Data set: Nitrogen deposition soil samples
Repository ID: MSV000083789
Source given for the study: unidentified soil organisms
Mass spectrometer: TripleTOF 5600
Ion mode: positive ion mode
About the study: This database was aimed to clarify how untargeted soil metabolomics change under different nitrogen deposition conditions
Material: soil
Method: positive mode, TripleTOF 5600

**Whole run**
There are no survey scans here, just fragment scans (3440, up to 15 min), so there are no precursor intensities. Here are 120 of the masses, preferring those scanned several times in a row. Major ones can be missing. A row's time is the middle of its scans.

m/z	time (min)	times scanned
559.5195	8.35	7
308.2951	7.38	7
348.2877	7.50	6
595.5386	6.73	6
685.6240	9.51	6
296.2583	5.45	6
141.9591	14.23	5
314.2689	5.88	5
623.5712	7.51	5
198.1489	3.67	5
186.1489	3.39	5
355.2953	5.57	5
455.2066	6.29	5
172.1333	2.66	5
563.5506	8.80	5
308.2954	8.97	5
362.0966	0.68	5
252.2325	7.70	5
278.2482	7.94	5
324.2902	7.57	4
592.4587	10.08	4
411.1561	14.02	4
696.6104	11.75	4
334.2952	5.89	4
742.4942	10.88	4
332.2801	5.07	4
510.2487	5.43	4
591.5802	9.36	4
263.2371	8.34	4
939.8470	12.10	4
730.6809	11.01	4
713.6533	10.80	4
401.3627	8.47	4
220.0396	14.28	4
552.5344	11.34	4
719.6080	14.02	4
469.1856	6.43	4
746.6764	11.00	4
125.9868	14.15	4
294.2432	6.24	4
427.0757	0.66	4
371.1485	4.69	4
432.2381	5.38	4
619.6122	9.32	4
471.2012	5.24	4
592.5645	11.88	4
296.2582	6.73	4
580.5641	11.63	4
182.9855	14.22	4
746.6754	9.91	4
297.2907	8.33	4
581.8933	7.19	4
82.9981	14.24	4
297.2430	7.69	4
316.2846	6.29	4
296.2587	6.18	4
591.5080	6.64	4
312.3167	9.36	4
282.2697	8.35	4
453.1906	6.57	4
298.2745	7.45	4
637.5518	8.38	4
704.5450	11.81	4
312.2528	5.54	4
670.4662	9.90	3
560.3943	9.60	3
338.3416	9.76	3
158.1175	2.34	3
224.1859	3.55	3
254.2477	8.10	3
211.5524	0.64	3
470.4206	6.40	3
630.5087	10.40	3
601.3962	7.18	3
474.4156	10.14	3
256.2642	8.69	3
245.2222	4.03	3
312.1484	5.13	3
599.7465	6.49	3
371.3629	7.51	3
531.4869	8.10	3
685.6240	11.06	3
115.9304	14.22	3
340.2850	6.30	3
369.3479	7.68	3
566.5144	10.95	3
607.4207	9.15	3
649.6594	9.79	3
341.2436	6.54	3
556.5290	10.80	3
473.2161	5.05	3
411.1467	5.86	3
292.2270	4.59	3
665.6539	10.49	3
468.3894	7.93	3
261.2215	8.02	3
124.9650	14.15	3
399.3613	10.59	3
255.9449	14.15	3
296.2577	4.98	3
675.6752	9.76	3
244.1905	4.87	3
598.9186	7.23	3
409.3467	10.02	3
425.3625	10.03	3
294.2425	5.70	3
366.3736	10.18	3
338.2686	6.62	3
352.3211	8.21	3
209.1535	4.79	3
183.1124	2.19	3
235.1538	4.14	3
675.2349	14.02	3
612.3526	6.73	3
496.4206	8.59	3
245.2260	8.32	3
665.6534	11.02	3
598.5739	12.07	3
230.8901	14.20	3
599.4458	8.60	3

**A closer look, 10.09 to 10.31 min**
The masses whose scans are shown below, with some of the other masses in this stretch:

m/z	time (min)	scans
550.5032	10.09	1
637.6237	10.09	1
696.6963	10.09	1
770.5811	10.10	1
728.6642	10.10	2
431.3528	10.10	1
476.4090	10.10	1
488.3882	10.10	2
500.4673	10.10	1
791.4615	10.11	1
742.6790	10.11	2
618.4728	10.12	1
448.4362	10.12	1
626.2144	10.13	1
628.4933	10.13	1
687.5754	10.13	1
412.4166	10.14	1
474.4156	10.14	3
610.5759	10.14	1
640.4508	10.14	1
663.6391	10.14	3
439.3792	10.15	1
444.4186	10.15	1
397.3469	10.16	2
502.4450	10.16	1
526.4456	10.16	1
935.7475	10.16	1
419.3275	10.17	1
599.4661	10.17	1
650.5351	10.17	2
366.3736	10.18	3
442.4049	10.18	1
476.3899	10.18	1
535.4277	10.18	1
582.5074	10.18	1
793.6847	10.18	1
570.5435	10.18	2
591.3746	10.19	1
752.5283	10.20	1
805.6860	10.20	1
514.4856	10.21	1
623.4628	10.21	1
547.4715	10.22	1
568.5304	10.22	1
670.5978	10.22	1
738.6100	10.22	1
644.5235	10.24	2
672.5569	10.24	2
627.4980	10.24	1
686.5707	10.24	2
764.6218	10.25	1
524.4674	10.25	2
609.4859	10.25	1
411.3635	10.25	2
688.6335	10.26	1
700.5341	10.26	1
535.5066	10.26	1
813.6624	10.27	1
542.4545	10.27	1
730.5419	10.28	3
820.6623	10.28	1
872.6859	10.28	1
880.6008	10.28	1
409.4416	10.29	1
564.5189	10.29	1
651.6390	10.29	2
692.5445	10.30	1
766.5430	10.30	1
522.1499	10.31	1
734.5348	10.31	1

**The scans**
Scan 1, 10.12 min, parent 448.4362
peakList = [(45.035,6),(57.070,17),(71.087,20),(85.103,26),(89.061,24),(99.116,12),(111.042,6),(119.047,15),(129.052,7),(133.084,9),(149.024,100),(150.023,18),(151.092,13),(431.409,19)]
Mass differences fit NH3 to 431.409. Low-mass fragments fit 99.116 C7H15+, 89.061 C4H9O2+, 57.070 C4H9+, 45.035 C2H5O+.

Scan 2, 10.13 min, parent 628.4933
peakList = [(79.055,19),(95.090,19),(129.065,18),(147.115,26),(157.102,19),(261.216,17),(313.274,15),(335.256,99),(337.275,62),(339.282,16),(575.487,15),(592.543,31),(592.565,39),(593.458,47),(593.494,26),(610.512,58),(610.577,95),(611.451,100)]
Best ion formula, uncertain: C39H66NO5+.

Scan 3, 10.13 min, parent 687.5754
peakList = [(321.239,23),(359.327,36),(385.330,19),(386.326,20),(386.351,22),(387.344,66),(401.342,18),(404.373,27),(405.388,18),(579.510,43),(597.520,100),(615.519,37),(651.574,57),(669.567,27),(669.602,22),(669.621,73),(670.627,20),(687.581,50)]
Mass differences fit H2O to 669.567.

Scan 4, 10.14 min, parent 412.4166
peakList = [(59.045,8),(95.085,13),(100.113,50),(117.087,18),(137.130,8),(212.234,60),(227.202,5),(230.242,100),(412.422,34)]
Low-mass fragments fit 100.113 C6H14N+, 95.085 C7H11+.

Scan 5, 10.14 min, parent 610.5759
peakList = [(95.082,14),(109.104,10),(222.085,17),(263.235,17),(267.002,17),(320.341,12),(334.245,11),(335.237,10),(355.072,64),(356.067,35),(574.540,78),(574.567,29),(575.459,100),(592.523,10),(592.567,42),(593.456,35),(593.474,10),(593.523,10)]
Best ion formula, uncertain: C38H76NO4+. Some main peaks are unassigned, so the spectrum may be mixed.

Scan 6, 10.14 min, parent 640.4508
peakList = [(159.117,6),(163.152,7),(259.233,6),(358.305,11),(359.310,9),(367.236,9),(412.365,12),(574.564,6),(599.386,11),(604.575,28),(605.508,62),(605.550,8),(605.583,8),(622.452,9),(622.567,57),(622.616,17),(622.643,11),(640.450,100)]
Best ion formula, uncertain: C37H63NNaO6+. This ion alone may not settle the call.

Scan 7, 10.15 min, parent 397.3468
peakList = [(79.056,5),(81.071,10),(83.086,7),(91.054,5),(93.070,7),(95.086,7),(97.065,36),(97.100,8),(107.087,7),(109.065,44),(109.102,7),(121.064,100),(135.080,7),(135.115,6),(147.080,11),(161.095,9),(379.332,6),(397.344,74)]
Best ion formula, uncertain: C28H45O+. A better scan would help confirm this.
Annotated peaks: 397.344 = precursor; 161.095 = C11H13O+; 147.080 = C10H11O+; 135.080 = C9H11O+; 121.064 = C8H9O+; 109.102 = C8H13+; 109.065 = C7H9O+; 107.087 = C8H11+; 97.100 = C7H13+; 97.065 = C6H9O+; 95.086 = C7H11+; 93.070 = C7H9+; 91.054 = C7H7+; 83.086 = C6H11+; 81.071 = C6H9+

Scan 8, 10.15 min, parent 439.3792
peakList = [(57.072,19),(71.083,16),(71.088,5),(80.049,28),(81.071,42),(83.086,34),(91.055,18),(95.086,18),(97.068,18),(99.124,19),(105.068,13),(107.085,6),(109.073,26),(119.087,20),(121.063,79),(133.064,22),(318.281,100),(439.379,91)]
Low-mass fragments fit 119.087 C9H11+, 95.086 C7H11+, 91.055 C7H7+, 83.086 C6H11+, 81.071 C6H9+.

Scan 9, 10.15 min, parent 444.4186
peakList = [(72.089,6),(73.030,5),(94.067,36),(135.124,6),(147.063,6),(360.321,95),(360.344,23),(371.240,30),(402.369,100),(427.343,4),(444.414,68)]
Best ion formula, uncertain: C28H55NNaO+. This ion alone may not settle the call.
Annotated peaks: 444.414 = precursor; 402.369 = C25H49NNaO+; 360.321 = C22H43NNaO+

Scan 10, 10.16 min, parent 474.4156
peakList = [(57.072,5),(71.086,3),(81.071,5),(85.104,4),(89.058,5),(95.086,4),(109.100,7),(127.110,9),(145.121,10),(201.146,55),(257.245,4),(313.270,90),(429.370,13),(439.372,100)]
Best ion formula, uncertain: C27H56NO5+. A better scan would help confirm this. Some main peaks are unassigned, so the spectrum may be mixed.

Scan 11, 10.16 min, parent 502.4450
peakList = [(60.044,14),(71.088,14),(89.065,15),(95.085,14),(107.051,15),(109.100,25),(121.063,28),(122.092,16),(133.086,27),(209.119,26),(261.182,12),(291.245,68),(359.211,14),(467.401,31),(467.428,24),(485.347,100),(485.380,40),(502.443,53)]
Best ion formula, uncertain: C29H60NO5+. Some main peaks are unassigned, so the spectrum may be mixed.

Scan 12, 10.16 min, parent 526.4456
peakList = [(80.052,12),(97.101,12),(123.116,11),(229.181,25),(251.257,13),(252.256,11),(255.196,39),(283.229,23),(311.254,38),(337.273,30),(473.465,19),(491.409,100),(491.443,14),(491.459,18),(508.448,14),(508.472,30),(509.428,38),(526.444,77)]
Ion formula C31H60NO5+; adduct and structure open. Class: Glycerolipids.
Annotated peaks: 526.444 = precursor; 491.409 = C31H55O4+; 337.273 = C21H37O3+; 255.196 = C15H27O3+; 229.181 = C13H25O3+; 123.116 = C9H15+; 97.101 = C7H13+

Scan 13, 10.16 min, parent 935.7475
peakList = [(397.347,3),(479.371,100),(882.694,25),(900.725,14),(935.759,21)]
Best ion formula, uncertain: C54H104NaO10+.

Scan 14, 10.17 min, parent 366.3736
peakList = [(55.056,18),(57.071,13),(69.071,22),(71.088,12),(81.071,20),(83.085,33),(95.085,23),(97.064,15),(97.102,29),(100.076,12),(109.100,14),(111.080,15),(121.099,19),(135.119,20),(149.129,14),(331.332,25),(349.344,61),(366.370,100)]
A weak lead: FA 24:1 amide, C24H47NO, [M+H]+.
Annotated peaks: 366.370 = precursor; 349.344 = C24H45O+; 111.080 = C7H11O+; 109.100 = C8H13+; 100.076 = C5H10NO+; 97.102 = C7H13+; 97.064 = C6H9O+; 95.085 = C7H11+; 83.085 = C6H11+; 81.071 = C6H9+; 69.071 = C5H9+; 57.071 = C4H9+; 55.056 = C4H7+

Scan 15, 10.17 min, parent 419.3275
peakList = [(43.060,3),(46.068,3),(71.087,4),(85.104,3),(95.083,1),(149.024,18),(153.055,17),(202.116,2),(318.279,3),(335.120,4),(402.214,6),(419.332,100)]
Best ion formula, uncertain: C28H44NaO+. This ion alone may not settle the call.

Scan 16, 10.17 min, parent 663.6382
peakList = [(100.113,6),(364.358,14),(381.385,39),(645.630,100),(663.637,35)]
Likely formula C42H82N2O3 ([M+H]+, ion C42H83N2O3+). Class: Fatty Acyls.
Chance of each structure: 0.06 CCCCCCC(O)CCCCCCCCCCC(=O)NCCCCCCNC(=O)CCCCCCCCCCC(O)CCCCCC as [M+H-H2O]+; 0.06 CCCCCCCCC=CCCCCCCCC(=O)NCCCCCCNC(=O)CCCCCCCCCCC(O)CCCCCC as [M+H]+ (in silico); 0.88 not listed
Annotated peaks: 663.637 = precursor; 645.630 = C42H81N2O2+; 381.385 = C24H49N2O+; 364.358 = C24H46NO+; 100.113 = C6H14N+

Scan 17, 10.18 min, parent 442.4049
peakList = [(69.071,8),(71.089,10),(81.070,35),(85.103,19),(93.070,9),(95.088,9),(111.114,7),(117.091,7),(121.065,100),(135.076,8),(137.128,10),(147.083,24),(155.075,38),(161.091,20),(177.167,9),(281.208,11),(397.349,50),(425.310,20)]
Best ion formula, uncertain: C30H52NO+. A better scan would help confirm this.
Annotated peaks: 397.349 = C28H45O+; 121.065 = C8H9O+; 93.070 = C7H9+; 81.070 = C6H9+; 69.071 = C5H9+

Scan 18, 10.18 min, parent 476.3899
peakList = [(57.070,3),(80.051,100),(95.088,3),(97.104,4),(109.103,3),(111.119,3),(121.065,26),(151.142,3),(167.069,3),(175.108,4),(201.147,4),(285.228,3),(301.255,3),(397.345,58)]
Tentative formulas, best first: C33H50NO+ 0.68. If right, neutral C33H49NO, [M+H]+. Under C33H50NO+: fragment formulas: 397.345 C28H45O+, 121.065 C8H9O+, 80.051 C5H6N+.

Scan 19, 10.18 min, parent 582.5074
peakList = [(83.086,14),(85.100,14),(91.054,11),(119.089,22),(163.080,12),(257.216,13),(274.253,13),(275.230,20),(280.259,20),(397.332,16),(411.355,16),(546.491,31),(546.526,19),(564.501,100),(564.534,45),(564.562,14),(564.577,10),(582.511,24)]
Best ion formula, uncertain: C35H68NO5+.
Annotated peaks: 582.511 = precursor; 564.501 = C35H66NO4+; 546.491 = C35H64NO3+; 397.332 = C24H45O4+; 274.253 = C19H32N+; 91.054 = C7H7+; 85.100 = C6H13+; 83.086 = C6H11+

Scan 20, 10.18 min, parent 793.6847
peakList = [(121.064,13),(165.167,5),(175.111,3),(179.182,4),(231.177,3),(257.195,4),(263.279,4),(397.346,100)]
Ion formula C56H89O2+; adduct and structure open.
Annotated peaks: 397.346 = C28H45O+; 121.064 = C8H9O+

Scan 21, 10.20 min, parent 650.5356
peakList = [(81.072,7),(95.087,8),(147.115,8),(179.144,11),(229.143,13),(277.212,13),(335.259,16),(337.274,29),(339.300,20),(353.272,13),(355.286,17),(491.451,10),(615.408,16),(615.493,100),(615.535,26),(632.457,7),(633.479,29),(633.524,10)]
Best ion formula, uncertain: C39H72NO6+.

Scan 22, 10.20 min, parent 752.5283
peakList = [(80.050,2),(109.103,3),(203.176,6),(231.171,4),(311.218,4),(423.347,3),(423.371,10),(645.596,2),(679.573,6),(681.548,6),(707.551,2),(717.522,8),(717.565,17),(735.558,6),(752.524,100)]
Best ion formula, uncertain: C40H75NNaO10+. This ion alone may not settle the call.
Annotated peaks: 752.524 = precursor; 311.218 = C16H32NaO4+; 231.171 = C14H24NaO+; 80.050 = C5H6N+

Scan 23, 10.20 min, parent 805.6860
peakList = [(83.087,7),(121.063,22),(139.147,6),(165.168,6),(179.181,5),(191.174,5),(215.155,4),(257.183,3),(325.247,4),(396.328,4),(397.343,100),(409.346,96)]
Low-mass fragments fit 139.147 C10H19+, 83.087 C6H11+.

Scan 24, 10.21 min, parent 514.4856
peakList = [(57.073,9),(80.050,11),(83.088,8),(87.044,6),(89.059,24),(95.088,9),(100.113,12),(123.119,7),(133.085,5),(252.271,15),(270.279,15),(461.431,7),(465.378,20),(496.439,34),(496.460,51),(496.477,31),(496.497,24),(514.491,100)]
Best ion formula, uncertain: C31H64NO4+. A better scan would help confirm this.

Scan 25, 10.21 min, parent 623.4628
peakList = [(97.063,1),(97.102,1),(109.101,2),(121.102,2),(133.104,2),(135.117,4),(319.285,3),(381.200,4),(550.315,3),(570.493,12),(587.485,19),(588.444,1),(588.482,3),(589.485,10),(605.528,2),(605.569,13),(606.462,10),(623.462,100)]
Mass differences fit HCl to 587.485. Low-mass fragments fit 135.117 C10H15+, 121.102 C9H13+, 97.102 C7H13+.

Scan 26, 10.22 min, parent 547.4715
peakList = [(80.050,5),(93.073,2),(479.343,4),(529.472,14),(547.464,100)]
Best ion formula, uncertain: C33H64NaO4+. This ion alone may not settle the call.

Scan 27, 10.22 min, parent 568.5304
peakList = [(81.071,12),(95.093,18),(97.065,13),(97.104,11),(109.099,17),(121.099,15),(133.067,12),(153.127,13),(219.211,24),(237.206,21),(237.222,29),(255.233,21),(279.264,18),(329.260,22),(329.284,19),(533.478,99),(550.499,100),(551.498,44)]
Best ion formula, uncertain: C35H70NO4+.

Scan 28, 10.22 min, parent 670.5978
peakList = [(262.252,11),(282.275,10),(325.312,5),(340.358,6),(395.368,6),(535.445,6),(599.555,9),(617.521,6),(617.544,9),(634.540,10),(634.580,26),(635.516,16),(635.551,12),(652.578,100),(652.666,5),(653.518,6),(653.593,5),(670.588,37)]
Best ion formula, uncertain: C40H80NO6+.

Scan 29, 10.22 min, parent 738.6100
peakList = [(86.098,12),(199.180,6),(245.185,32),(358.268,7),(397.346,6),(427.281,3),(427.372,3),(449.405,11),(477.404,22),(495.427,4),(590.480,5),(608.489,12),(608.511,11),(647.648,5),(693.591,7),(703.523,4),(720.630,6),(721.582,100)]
Likely formula C41H76N4O6 ([M+NH4]+, ion C41H80N5O6+).
Chance of each structure for C41H76N4O6 [M+NH4]+: 0.07 CC(C)CCCCCCCCCCCC1CC(=O)NC(CC(C)C)C(=O)NC(CC(C)C)C(=O)NC(CC(C)C)C(=O)NC(CC(C)C)C(=O)O1 (in silico); 0.07 CCCCCCCCCCCCCCC1CC(=O)NC(CC(C)C)C(=O)NC(CC(C)C)C(=O)NC(CC(C)C)C(=O)NC(CC(C)C)C(=O)O1 (in silico); 0.86 not listed
Annotated peaks: 721.582 = C41H77N4O6+; 693.591 = C40H77N4O5+; 608.489 = C36H66NO6+; 590.480 = C36H64NO5+; 495.427 = C28H55N4O3+; 449.405 = C23H53N4O4+; 358.268 = C18H36N3O4+; 245.185 = C12H25N2O3+; 199.180 = C11H23N2O+; 86.098 = C5H12N+

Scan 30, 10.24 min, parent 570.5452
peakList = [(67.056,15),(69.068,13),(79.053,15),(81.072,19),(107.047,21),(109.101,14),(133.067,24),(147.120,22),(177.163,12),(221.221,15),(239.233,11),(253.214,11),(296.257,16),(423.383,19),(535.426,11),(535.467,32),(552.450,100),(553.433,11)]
Low-mass fragments fit 109.101 C8H13+.

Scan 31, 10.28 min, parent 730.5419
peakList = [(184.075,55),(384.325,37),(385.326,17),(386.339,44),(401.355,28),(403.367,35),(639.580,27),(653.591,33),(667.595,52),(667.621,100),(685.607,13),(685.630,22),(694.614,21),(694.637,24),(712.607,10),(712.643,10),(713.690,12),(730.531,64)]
PC 32:2, C40H76NO8P, [M+H]+; phosphatidylcholine by its class-specific fragments.
Annotated peaks: 730.531 = precursor; 384.325 = C26H42NO+

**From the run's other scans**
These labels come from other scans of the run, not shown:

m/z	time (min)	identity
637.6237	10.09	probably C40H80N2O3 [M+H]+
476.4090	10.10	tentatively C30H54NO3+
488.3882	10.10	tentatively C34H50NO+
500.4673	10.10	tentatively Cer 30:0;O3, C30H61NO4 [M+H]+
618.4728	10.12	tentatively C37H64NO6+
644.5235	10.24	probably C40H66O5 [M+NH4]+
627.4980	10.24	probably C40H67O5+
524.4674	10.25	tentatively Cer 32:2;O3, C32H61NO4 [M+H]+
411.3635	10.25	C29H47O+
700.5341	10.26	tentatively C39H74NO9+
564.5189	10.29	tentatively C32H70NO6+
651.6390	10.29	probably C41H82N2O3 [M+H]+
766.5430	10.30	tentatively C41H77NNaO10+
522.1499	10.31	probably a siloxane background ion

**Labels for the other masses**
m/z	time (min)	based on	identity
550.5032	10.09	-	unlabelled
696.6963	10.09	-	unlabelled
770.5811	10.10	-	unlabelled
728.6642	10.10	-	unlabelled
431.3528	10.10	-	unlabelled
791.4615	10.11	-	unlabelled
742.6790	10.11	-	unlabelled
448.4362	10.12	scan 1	unlabelled
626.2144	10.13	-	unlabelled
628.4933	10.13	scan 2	tentatively C39H66NO5+
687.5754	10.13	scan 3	unlabelled
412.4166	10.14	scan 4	unlabelled
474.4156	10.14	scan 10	tentatively C27H56NO5+ (the spectrum may be mixed)
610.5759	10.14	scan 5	tentatively C38H76NO4+ (the spectrum may be mixed)
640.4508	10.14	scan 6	tentatively C37H63NNaO6+
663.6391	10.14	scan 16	probably C42H82N2O3 [M+H]+
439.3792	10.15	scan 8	unlabelled
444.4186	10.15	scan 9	tentatively C28H55NNaO+
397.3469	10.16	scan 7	tentatively C28H45O+
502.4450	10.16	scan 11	tentatively C29H60NO5+ (the spectrum may be mixed)
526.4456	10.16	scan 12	C31H60NO5+
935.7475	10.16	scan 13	tentatively C54H104NaO10+
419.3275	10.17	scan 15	tentatively C28H44NaO+
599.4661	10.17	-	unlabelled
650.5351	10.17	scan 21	tentatively C39H72NO6+
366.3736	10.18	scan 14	tentatively FA 24:1 amide, C24H47NO [M+H]+, usually a lab contaminant
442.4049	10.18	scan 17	tentatively C30H52NO+
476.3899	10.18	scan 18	unlabelled
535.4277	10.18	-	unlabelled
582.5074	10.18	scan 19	tentatively C35H68NO5+
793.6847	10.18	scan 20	C56H89O2+
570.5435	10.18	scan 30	unlabelled
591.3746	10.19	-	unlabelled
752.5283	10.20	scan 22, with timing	tentatively C40H75NNaO10+, though it may just be [M+Na]+ of the molecule that gives 730.5419 (PC 32:2)
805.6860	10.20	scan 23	unlabelled
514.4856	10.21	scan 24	tentatively C31H64NO4+
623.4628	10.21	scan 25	unlabelled
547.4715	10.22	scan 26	tentatively C33H64NaO4+
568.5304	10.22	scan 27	tentatively C35H70NO4+
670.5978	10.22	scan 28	tentatively C40H80NO6+
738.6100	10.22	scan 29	probably C41H76N4O6 [M+NH4]+
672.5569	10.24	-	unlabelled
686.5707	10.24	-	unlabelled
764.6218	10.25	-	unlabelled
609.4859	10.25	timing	probably [M+H-H2O]+ of the molecule that gives 644.5235 (C40H66O5)
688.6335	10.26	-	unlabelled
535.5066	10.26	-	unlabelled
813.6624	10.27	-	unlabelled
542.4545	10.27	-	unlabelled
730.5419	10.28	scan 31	PC 32:2, C40H76NO8P [M+H]+
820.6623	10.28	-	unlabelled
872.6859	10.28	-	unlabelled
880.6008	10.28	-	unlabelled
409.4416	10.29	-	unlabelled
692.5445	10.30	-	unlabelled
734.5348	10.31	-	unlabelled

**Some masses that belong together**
- At 10.24 min, 2 masses probably come from one molecule, C40H66O5: 644.5235 [M+NH4]+ and 609.4859 [M+H-H2O]+.